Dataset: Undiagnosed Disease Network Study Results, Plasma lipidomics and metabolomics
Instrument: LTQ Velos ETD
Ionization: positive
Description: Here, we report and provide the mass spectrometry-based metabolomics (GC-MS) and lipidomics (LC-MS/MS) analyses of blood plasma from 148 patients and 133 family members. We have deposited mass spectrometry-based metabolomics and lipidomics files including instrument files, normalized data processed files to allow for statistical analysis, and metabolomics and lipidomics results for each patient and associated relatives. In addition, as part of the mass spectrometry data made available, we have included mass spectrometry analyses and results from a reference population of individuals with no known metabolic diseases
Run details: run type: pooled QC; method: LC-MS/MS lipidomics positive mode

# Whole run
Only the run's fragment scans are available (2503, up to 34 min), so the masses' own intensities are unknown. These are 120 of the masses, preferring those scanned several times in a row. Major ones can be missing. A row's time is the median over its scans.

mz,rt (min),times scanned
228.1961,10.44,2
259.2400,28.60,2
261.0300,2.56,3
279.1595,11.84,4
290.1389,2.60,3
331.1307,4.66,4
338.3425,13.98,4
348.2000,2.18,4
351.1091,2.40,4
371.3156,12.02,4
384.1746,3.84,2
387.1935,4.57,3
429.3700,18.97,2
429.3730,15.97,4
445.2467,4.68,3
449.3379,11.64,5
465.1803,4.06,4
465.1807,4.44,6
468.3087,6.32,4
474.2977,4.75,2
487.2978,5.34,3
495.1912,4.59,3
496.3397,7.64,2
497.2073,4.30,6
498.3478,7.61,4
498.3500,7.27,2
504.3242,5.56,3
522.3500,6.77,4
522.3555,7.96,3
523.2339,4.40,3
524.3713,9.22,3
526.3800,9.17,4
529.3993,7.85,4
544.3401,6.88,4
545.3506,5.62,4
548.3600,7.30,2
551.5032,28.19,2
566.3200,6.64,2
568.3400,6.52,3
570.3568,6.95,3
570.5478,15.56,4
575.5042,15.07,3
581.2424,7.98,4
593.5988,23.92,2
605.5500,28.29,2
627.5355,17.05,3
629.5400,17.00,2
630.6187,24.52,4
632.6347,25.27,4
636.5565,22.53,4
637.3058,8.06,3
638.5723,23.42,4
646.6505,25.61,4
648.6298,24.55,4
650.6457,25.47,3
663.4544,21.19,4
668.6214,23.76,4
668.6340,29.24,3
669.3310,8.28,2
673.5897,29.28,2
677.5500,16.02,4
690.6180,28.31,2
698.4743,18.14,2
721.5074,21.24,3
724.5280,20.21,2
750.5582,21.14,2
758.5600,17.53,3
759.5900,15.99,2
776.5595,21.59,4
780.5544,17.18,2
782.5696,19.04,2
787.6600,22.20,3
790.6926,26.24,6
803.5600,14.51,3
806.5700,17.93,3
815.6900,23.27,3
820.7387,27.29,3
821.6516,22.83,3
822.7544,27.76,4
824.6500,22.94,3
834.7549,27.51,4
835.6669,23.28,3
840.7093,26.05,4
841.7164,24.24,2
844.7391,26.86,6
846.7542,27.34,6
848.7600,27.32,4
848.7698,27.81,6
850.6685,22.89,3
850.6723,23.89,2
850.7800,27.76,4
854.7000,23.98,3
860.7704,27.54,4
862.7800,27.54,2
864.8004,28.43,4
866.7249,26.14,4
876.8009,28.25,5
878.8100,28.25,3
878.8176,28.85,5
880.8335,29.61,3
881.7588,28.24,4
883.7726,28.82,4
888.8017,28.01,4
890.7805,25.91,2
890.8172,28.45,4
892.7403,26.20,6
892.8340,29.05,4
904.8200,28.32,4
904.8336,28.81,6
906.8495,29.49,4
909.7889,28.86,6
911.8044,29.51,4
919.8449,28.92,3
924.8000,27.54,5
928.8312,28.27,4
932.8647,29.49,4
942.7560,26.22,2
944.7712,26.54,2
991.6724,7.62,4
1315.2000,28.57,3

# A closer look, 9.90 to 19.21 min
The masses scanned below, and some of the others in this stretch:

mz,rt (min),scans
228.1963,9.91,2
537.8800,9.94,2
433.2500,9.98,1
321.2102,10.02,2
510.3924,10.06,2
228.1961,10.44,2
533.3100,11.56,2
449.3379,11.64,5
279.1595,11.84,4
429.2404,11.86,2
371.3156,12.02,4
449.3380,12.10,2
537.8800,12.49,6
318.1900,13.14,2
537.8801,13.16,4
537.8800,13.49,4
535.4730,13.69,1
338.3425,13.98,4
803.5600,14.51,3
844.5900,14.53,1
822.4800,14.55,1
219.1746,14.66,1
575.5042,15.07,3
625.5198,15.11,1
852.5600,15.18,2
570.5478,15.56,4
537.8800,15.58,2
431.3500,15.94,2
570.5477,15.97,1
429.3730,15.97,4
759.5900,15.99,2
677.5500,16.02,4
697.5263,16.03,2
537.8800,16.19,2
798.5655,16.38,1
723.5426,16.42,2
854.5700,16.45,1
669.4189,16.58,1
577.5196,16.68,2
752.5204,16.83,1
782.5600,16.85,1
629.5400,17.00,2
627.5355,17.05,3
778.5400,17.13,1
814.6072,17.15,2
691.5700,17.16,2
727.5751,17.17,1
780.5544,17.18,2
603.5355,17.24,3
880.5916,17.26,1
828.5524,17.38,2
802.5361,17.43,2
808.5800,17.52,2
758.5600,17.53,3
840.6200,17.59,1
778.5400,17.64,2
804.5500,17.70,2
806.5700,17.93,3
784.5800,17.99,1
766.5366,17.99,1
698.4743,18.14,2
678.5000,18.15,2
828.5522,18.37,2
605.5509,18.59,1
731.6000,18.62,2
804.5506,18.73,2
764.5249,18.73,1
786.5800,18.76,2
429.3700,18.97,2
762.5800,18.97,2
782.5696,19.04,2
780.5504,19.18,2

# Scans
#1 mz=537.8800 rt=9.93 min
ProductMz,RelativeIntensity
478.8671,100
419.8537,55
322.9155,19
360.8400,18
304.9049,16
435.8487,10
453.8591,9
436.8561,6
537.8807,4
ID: Reads as inorganic or metal-containing ion.

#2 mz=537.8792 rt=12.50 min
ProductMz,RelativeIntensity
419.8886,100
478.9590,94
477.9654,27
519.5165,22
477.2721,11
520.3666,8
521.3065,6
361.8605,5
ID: Reads as inorganic or metal-containing ion. A better scan would help confirm this.

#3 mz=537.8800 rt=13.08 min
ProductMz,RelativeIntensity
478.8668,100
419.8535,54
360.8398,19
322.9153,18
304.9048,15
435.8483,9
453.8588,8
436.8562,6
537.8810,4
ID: Reads as inorganic or metal-containing ion.

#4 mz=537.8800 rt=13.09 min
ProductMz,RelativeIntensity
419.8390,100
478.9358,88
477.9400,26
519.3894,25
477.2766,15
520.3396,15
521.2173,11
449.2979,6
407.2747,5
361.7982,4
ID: Reads as inorganic or metal-containing ion.

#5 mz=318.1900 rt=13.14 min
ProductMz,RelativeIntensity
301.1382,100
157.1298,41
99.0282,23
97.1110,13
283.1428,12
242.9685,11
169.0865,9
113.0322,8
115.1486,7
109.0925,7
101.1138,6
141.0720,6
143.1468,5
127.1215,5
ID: Ion formula C15H28NO6+; adduct and structure open. A better scan would help confirm this. Much of the strong signal is not assigned to this ion.

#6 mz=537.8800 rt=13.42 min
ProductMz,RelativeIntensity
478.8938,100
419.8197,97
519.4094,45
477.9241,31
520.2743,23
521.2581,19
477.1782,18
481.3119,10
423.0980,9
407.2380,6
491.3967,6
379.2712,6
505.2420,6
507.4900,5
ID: Reads as inorganic or metal-containing ion. A better scan would help confirm this.

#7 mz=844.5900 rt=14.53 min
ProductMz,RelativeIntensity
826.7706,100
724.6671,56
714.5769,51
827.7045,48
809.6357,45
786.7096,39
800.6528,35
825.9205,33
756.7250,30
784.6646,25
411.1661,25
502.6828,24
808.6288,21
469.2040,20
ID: Tentative composition C49H83NO8P+. A better scan would help confirm this.

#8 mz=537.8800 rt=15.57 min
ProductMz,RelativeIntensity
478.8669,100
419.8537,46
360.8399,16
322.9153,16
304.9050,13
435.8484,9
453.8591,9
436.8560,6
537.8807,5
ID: Reads as inorganic or metal-containing ion.

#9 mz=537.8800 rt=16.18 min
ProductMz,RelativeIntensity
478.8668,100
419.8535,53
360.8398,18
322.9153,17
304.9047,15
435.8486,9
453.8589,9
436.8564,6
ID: Reads as inorganic or metal-containing ion.

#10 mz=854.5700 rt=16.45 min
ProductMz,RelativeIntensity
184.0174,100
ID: Tentative composition C50H81NO8P+. A better scan would help confirm this.

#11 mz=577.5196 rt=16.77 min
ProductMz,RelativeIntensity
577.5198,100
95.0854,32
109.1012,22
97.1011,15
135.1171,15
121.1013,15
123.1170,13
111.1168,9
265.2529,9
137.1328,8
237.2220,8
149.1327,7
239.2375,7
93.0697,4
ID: Ion formula C37H69O4+; adduct and structure open. Class: Glycerolipids.
Peak formulas, by exact mass: 577.5198: precursor | 265.2529: C18H33O+ | 239.2375: C16H31O+ | 237.2220: C16H29O+ | 149.1327: C11H17+ | 137.1328: C10H17+ | 135.1171: C10H15+ | 123.1170: C9H15+ | 121.1013: C9H13+ | 111.1168: C8H15+ | 109.1012: C8H13+ | 97.1011: C7H13+ | 95.0854: C7H11+ | 93.0697: C7H9+

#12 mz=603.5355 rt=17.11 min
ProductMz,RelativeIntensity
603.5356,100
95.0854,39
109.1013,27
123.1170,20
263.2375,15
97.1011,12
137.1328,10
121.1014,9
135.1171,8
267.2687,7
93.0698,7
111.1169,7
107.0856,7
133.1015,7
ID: Likely formula C39H72O5 ([M+H-H2O]+, ion C39H71O4+). Class: Glycerolipids.
Peak formulas, by exact mass: 603.5356: precursor | 267.2687: C18H35O+ | 263.2375: C18H31O+ | 137.1328: C10H17+ | 135.1171: C10H15+ | 133.1015: C10H13+ | 123.1170: C9H15+ | 121.1014: C9H13+ | 111.1169: C8H15+ | 109.1013: C8H13+ | 107.0856: C8H11+ | 97.1011: C7H13+ | 95.0854: C7H11+ | 93.0698: C7H9+

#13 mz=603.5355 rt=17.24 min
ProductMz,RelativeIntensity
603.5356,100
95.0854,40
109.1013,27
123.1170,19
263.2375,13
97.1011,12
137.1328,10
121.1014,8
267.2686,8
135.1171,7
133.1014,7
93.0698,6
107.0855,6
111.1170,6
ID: Likely formula C39H72O5 ([M+H-H2O]+, ion C39H71O4+). Class: Glycerolipids.
Peak formulas, by exact mass: 603.5356: precursor | 267.2686: C18H35O+ | 263.2375: C18H31O+ | 137.1328: C10H17+ | 135.1171: C10H15+ | 133.1014: C10H13+ | 123.1170: C9H15+ | 121.1014: C9H13+ | 111.1170: C8H15+ | 109.1013: C8H13+ | 107.0855: C8H11+ | 97.1011: C7H13+ | 95.0854: C7H11+ | 93.0698: C7H9+

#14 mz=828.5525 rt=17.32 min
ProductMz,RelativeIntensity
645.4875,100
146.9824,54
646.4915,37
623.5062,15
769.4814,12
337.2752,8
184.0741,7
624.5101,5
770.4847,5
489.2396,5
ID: Likely formula C46H80NO8P ([M+Na]+, ion C46H80NNaO8P+). Class: Glycerophospholipids.
Peak formulas, by exact mass: 769.4814: C43H71NaO8P+ | 623.5062: C41H67O4+ | 337.2752: C21H37O3+ | 146.9824: C2H5NaO4P+

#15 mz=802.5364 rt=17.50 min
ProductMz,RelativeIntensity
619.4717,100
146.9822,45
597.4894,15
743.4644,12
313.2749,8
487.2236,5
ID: Likely formula C44H78NO8P ([M+Na]+, ion C44H78NNaO8P+). Class: Glycerophospholipids.
Peak formulas, by exact mass: 743.4644: C41H69NaO8P+ | 487.2236: C25H37NaO6P+ | 313.2749: C19H37O3+ | 146.9822: C2H5NaO4P+

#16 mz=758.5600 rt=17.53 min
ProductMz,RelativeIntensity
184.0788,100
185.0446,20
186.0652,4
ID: Tentative formulas, best first: C42H82NO6P2+ 0.13.

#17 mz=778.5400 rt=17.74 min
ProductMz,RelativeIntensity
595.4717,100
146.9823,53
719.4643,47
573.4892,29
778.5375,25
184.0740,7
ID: Tentative composition C42H78NNaO8P+. Class: Glycerophospholipids.
Peak formulas, by exact mass: 778.5375: precursor | 719.4643: C39H69NaO8P+ | 146.9823: C2H5NaO4P+

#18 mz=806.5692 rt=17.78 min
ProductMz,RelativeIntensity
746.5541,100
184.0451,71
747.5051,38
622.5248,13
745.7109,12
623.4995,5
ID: Tentative composition C46H81NO8P+. A better scan would help confirm this.

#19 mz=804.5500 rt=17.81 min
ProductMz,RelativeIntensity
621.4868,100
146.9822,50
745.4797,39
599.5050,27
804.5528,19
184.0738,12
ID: Likely formula C44H80NO8P ([M+Na]+, ion C44H80NNaO8P+). Class: Glycerophospholipids.
Peak formulas, by exact mass: 804.5528: precursor | 745.4797: C41H71NaO8P+ | 146.9822: C2H5NaO4P+

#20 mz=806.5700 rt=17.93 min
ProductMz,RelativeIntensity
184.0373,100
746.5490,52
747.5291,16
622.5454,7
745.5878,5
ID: Likely formula C46H80NO8P ([M+H]+, ion C46H81NO8P+). Class: Glycerophospholipids.
Peak formulas, by exact mass: 746.5490: C44H77NO6P+ | 184.0373: C4H11NO5P+

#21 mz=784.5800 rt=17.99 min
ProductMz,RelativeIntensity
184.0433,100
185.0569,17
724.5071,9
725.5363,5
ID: Tentative composition C44H83NO8P+. A better scan would help confirm this.
Peak formulas, by exact mass: 185.0569: C5H14O5P+

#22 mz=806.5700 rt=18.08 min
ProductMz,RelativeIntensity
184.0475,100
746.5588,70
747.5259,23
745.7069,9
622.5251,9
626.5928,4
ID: Tentative composition C46H81NO8P+. A better scan would help confirm this.

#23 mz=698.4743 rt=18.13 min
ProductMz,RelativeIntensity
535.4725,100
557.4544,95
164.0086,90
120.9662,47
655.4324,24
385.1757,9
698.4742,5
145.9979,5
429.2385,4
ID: Likely formula C36H70NO8P ([M+Na]+, ion C36H70NNaO8P+). Class: Glycerophospholipids.
Peak formulas, by exact mass: 698.4742: precursor | 655.4324: C34H65NaO8P+ | 557.4544: C34H62NaO4+ | 385.1757: C17H31NaO6P+ | 164.0086: C2H8NNaO4P+ | 145.9979: C2H6NNaO3P+

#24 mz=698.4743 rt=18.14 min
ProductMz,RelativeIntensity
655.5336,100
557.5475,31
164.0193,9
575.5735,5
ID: Ion formula C36H70NNaO8P+; adduct and structure open. A better scan would help confirm this. Much of the strong signal is not assigned to this ion.

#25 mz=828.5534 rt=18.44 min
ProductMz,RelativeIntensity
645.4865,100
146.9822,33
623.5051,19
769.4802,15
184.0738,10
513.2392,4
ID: Likely formula C46H80NO8P ([M+Na]+, ion C46H80NNaO8P+). Class: Glycerophospholipids.
Peak formulas, by exact mass: 769.4802: C43H71NaO8P+ | 513.2392: C27H39NaO6P+ | 146.9822: C2H5NaO4P+

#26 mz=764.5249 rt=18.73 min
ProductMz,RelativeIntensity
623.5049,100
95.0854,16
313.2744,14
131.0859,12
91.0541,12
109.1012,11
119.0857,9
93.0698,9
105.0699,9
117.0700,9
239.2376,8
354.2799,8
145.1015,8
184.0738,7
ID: Ion formula C43H75NO8P+; adduct and structure open. Class: Glycerophospholipids.
Peak formulas, by exact mass: 623.5049: C41H67O4+ | 354.2799: C24H36NO+ | 313.2744: C19H37O3+ | 239.2376: C16H31O+ | 184.0738: C5H15NO4P+ | 145.1015: C11H13+ | 131.0859: C10H11+ | 119.0857: C9H11+ | 117.0700: C9H9+ | 109.1012: C8H13+ | 105.0699: C8H9+ | 95.0854: C7H11+ | 93.0698: C7H9+ | 91.0541: C7H7+

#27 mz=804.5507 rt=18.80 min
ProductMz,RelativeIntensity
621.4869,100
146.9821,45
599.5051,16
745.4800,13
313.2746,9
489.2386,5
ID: Likely formula C44H80NO8P ([M+Na]+, ion C44H80NNaO8P+). Class: Glycerophospholipids.
Peak formulas, by exact mass: 745.4800: C41H71NaO8P+ | 489.2386: C25H39NaO6P+ | 313.2746: C19H37O3+ | 146.9821: C2H5NaO4P+

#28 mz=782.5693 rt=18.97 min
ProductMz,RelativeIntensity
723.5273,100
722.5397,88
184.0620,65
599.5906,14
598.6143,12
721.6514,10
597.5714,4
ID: Tentative composition C44H81NO8P+.

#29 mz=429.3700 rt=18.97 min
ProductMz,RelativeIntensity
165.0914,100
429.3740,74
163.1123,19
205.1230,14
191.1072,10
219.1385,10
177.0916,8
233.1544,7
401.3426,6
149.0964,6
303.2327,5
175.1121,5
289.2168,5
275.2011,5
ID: Ion formula C29H49O2+; adduct and structure open. Class: Prenol lipids.
Candidates for C29H48O2 [M+H]+, with the chance of each: Cc1c(C)c2c(c(C)c1O)C=CC(C)(CCCC(C)CCCC(C)CCCC(C)C)O2 (27%) | C=C(C)C(CCC(C)CCCC(C)C)CCC1(C)CCc2c(C)c(O)c(C)c(C)c2O1 (4%) | something else (69%)
Peak formulas, by exact mass: 429.3740: precursor | 401.3426: C27H45O2+ | 303.2327: C20H31O2+ | 289.2168: C19H29O2+ | 275.2011: C18H27O2+ | 233.1544: C15H21O2+ | 219.1385: C14H19O2+ | 205.1230: C13H17O2+ | 191.1072: C12H15O2+ | 177.0916: C11H13O2+ | 175.1121: C12H15O+ | 165.0914: C10H13O2+ | 163.1123: C11H15O+ | 149.0964: C10H13O+

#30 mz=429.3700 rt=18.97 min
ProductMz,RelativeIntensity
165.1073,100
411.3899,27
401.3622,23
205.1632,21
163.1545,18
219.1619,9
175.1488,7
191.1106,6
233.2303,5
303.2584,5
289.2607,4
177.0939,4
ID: Tentative composition C29H49O2+. A better scan would help confirm this. Much of the strong signal is not assigned to this ion.

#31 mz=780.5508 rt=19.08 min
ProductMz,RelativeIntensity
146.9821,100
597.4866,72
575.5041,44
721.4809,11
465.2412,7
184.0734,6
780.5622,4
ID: Likely formula C42H80NO8P ([M+Na]+, ion C42H80NNaO8P+). Class: Glycerophospholipids.
Peak formulas, by exact mass: 721.4809: C39H71NaO8P+ | 146.9821: C2H5NaO4P+

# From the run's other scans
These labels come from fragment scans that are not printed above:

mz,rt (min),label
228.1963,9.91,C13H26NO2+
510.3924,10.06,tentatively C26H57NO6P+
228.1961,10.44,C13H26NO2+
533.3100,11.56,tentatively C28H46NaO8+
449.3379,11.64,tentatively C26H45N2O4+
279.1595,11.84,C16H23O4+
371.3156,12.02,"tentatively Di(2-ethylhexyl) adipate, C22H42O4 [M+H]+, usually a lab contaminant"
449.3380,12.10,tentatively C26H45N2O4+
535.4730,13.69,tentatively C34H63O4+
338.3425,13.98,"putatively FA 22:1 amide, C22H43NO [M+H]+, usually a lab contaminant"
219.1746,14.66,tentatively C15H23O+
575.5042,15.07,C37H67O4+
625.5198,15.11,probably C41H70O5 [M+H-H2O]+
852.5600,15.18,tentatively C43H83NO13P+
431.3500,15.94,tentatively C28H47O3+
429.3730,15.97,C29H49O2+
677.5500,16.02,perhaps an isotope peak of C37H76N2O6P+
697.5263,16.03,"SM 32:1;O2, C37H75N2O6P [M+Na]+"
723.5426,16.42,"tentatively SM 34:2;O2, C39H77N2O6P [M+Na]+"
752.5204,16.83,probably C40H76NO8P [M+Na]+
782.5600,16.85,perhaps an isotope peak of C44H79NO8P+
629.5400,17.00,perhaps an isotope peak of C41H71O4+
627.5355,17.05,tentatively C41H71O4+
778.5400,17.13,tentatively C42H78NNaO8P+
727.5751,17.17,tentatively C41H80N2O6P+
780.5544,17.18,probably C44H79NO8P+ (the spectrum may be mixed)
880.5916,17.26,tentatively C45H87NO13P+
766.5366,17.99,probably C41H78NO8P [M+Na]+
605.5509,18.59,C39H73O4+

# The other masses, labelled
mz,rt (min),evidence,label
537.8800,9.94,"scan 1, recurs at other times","probably an inorganic or metal-containing ion (perhaps background, or a peak's tail)"
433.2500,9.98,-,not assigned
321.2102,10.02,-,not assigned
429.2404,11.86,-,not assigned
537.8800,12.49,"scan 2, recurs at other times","probably an inorganic or metal-containing ion (perhaps background, or a peak's tail)"
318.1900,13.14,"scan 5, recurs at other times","probably C15H28NO6+ (the spectrum may be mixed) (perhaps background, or a peak's tail)"
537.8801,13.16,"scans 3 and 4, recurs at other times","probably an inorganic or metal-containing ion (perhaps background, or a peak's tail)"
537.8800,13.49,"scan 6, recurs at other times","probably an inorganic or metal-containing ion (perhaps background, or a peak's tail)"
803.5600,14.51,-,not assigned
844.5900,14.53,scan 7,tentatively C49H83NO8P+
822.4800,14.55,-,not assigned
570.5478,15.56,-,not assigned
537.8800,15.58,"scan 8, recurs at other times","probably an inorganic or metal-containing ion (perhaps background, or a peak's tail)"
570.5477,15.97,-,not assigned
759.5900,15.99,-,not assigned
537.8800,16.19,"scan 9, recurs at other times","probably an inorganic or metal-containing ion (perhaps background, or a peak's tail)"
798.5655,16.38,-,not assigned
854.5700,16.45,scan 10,tentatively C50H81NO8P+
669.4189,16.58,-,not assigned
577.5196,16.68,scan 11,C37H69O4+
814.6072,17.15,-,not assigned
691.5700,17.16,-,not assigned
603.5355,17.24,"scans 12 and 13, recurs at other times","probably C39H72O5 [M+H-H2O]+ (perhaps background, or a peak's tail)"
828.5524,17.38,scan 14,probably C46H80NO8P [M+Na]+
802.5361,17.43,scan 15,probably C44H78NO8P [M+Na]+
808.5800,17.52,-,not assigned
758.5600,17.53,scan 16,not assigned
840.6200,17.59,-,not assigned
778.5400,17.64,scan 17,tentatively C42H78NNaO8P+
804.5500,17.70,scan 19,probably C44H80NO8P [M+Na]+
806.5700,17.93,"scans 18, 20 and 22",probably C46H80NO8P [M+H]+
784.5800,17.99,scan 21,tentatively C44H83NO8P+
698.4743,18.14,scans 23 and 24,probably C36H70NO8P [M+Na]+
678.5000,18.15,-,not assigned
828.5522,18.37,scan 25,probably C46H80NO8P [M+Na]+
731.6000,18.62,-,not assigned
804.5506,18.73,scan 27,probably C44H80NO8P [M+Na]+
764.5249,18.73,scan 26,C43H75NO8P+
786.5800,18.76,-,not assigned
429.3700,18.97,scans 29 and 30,C29H49O2+
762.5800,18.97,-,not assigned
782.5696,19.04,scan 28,tentatively C44H81NO8P+
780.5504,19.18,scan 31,probably C42H80NO8P [M+Na]+